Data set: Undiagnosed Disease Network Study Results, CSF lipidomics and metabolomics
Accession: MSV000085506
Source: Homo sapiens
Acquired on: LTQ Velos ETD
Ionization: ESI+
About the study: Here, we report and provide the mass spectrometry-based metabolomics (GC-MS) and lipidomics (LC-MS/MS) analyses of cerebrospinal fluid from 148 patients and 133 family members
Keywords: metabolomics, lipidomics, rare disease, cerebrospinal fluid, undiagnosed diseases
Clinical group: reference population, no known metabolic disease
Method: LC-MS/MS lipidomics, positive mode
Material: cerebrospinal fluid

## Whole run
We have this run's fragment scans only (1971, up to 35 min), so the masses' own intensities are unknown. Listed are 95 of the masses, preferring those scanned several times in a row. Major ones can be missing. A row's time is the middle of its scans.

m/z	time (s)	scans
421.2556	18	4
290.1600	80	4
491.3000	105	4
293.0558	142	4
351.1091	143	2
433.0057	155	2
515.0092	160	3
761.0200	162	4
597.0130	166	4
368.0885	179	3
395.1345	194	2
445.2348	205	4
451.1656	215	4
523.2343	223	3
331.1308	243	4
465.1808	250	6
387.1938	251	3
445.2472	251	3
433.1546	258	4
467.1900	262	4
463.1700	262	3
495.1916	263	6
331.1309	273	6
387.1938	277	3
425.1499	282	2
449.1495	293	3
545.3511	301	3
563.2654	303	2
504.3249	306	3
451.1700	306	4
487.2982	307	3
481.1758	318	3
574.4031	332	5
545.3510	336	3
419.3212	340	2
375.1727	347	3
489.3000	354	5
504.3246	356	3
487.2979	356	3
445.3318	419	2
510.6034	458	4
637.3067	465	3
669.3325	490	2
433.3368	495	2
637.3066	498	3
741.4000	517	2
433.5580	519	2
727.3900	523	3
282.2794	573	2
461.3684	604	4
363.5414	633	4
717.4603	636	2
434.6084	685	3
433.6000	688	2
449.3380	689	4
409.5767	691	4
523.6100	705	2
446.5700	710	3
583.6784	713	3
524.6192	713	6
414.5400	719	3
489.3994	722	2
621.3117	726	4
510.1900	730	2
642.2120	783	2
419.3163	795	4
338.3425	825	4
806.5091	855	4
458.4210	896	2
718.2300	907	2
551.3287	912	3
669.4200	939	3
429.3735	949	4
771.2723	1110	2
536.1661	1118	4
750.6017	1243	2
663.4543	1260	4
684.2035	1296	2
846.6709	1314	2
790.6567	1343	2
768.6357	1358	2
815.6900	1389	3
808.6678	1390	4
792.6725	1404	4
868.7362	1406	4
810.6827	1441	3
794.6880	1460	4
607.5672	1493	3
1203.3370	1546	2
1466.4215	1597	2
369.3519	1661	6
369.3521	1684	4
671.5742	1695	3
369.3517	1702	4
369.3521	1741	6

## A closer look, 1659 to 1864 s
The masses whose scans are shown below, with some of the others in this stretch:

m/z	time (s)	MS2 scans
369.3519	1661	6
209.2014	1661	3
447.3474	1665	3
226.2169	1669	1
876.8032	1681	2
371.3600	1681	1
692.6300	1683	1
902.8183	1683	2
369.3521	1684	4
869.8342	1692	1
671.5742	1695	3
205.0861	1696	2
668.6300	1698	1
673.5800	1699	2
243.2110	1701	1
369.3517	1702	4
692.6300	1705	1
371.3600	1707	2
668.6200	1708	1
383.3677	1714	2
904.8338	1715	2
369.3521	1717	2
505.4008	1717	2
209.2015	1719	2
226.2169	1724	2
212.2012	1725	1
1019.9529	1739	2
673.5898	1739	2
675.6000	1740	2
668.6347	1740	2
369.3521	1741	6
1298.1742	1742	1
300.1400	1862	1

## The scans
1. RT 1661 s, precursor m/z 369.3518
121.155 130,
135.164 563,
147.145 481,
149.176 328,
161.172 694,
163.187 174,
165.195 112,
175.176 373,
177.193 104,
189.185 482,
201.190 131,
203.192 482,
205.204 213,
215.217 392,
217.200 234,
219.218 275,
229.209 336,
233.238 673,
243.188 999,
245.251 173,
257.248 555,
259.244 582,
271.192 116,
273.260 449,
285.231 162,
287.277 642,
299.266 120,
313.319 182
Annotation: Best ion formula, uncertain: C27H45+. This scan alone may not settle the call. Much of the strong signal is not assigned to this ion.

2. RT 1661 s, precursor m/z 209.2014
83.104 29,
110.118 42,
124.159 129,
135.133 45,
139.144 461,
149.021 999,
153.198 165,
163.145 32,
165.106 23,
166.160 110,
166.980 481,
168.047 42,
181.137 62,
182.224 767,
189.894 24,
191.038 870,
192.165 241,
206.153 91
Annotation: Best ion formula, uncertain: C13H25N2+. This scan alone may not settle the call. Much of the strong signal is not assigned to this ion.

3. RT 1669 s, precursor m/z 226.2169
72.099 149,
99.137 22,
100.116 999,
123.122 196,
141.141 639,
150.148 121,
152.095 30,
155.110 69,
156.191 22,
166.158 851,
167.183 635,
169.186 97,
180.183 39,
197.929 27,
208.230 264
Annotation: Best ion formula, uncertain: C14H28NO+. This scan alone may not settle the call. Much of the strong signal is not assigned to this ion.

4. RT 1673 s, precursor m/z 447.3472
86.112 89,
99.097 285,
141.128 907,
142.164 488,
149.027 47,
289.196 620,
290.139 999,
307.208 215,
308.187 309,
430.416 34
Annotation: Best ion formula, uncertain: C28H47O4+. Much of the strong signal is not assigned to this ion.

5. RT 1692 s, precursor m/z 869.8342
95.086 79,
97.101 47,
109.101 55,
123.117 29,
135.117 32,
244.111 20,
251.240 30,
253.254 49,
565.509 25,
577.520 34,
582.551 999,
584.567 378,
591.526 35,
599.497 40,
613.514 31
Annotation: Low-mass fragments fit 109.101 C8H13+, 95.086 C7H11+.

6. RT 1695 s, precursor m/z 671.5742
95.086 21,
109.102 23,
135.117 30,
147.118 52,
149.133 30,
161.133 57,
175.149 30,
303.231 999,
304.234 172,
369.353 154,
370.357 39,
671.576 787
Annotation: A weak lead: CE 18:2, C45H76O2, [M+Na]+. Estimated probability 0.57.
Fragment ions:
- 147.118 C11H15+
- 161.133 C12H17+
- 303.231 C18H32NaO2+
- 369.353 C27H45+
- 671.576 C45H76NaO2+ precursor

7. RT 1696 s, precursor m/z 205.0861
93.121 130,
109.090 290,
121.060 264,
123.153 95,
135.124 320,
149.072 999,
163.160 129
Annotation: Composition C12H13O3+; not identified further. This scan alone may not settle the call. Much of the strong signal is not assigned to this ion.

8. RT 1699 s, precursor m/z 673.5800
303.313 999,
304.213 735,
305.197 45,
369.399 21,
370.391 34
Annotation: Best ion formula, uncertain: C45H76NaO2+. The selected precursor is its M+2 isotope peak.

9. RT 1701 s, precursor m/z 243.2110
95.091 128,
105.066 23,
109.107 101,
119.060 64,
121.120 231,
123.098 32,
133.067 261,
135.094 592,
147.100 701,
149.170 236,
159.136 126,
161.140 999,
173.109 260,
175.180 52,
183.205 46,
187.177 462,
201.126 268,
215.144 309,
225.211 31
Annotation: Composition C18H27+; not identified further. This scan alone may not settle the call. Much of the strong signal is not assigned to this ion.

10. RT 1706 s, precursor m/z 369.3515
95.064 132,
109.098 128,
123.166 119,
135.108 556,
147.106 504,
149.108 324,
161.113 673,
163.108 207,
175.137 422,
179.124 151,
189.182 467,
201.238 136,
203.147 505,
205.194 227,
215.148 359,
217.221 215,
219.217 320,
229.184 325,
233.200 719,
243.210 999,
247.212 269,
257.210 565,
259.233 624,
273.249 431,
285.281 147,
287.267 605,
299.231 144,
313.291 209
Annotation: Best ion formula, uncertain: C27H45+. This scan alone may not settle the call. Much of the strong signal is not assigned to this ion.

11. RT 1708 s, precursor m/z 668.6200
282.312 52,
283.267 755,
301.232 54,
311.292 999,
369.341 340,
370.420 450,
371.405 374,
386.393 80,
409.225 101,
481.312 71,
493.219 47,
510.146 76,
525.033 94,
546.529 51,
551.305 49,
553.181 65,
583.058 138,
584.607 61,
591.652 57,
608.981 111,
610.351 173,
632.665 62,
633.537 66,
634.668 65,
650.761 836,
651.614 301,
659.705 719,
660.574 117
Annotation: Best ion formula, uncertain: C41H82NO5+.

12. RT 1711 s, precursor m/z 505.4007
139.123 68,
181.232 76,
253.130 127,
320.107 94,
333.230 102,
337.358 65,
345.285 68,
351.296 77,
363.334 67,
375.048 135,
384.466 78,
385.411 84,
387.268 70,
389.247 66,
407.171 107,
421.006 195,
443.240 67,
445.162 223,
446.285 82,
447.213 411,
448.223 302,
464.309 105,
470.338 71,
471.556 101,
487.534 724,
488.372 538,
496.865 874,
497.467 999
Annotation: Best ion formula, uncertain: C30H53N2O4+. This scan alone may not settle the call. Much of the strong signal is not assigned to this ion.

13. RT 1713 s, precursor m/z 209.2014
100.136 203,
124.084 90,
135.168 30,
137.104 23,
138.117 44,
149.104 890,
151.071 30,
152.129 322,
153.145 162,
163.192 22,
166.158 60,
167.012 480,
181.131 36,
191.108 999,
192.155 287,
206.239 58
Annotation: Composition C13H25N2+; not identified further. This scan alone may not settle the call. Much of the strong signal is not assigned to this ion.

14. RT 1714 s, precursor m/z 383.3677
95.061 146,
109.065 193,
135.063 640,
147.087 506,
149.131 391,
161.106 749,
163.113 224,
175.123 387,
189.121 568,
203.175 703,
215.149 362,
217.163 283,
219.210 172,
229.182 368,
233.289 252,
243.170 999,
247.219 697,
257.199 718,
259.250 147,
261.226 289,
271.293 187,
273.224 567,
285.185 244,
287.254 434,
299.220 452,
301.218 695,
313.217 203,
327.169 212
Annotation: Composition C28H47+; not identified further. This scan alone may not settle the call. Much of the strong signal is not assigned to this ion.

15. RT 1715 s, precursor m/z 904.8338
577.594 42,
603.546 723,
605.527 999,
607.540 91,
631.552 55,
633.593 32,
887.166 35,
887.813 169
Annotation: Composition C57H110NO6+; not identified further. This scan alone may not settle the call. Much of the strong signal is not assigned to this ion.

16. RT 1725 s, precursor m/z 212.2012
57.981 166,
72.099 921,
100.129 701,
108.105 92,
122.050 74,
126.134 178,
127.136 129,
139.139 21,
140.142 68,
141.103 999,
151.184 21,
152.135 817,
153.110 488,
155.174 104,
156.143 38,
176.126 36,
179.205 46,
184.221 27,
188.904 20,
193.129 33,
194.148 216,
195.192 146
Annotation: Best ion formula, uncertain: C13H26NO+. Much of the strong signal is not assigned to this ion.

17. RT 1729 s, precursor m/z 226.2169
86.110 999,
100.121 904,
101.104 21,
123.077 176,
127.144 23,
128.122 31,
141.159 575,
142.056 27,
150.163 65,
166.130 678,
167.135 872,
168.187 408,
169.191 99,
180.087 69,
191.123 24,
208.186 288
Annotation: Best ion formula, uncertain: C14H28NO+. Much of the strong signal is not assigned to this ion.

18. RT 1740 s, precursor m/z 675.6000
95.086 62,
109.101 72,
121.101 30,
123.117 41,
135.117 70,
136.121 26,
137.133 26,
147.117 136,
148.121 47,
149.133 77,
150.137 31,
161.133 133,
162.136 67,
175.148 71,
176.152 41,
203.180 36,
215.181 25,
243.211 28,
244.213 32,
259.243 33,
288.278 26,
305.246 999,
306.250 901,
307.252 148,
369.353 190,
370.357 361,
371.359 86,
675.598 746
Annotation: Low-mass fragments fit 161.133 C12H17+, 149.133 C11H17+, 147.117 C11H15+, 135.117 C10H15+, 109.101 C8H13+, 95.086 C7H11+.

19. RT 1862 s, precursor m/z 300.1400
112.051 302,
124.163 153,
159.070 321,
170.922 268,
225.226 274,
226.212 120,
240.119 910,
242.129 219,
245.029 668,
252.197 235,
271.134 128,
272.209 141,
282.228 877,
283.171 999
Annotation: Neutral losses: C2H4O2 to 240.119. Low-mass fragments fit 112.051 C4H6N3O+.

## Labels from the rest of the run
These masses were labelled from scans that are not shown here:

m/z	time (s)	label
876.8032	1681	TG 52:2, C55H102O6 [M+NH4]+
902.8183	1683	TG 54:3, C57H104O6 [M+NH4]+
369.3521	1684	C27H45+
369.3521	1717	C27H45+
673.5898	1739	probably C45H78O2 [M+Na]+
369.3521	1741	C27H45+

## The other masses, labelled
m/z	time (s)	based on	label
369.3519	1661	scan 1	tentatively C27H45+ (the spectrum may be mixed)
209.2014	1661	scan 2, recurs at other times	tentatively C13H25N2+ (the spectrum may be mixed) (perhaps background, or a peak's tail)
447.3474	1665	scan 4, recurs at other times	tentatively C28H47O4+ (the spectrum may be mixed) (perhaps background, or a peak's tail)
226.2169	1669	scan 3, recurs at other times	tentatively C14H28NO+ (the spectrum may be mixed) (perhaps background, or a peak's tail)
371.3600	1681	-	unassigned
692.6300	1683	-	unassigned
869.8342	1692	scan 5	unassigned
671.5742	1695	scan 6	tentatively CE 18:2, C45H76O2 [M+Na]+
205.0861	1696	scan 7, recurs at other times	probably C12H13O3+ (the spectrum may be mixed) (perhaps background, or a peak's tail)
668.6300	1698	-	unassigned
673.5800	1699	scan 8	perhaps an isotope peak of C45H76NaO2+
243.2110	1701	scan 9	probably C18H27+ (the spectrum may be mixed)
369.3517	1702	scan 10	tentatively C27H45+ (the spectrum may be mixed)
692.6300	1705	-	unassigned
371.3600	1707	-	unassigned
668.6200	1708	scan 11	tentatively C41H82NO5+
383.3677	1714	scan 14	probably C28H47+ (the spectrum may be mixed)
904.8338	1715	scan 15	probably C57H110NO6+ (the spectrum may be mixed)
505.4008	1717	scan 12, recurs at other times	tentatively C30H53N2O4+ (the spectrum may be mixed) (perhaps background, or a peak's tail)
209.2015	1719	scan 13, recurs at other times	probably C13H25N2+ (the spectrum may be mixed) (perhaps background, or a peak's tail)
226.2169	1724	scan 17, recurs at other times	tentatively C14H28NO+ (the spectrum may be mixed) (perhaps background, or a peak's tail)
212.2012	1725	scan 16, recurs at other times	tentatively C13H26NO+ (the spectrum may be mixed) (perhaps background, or a peak's tail)
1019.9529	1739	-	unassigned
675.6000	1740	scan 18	unassigned
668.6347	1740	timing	probably [M+NH4]+ of the molecule that gives 673.5898 (C45H78O2)
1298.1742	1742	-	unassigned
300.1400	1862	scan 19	unassigned

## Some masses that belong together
- At 1739 s, 2 masses probably come from one molecule, C45H78O2: 673.5898 [M+Na]+ and 668.6347 [M+NH4]+.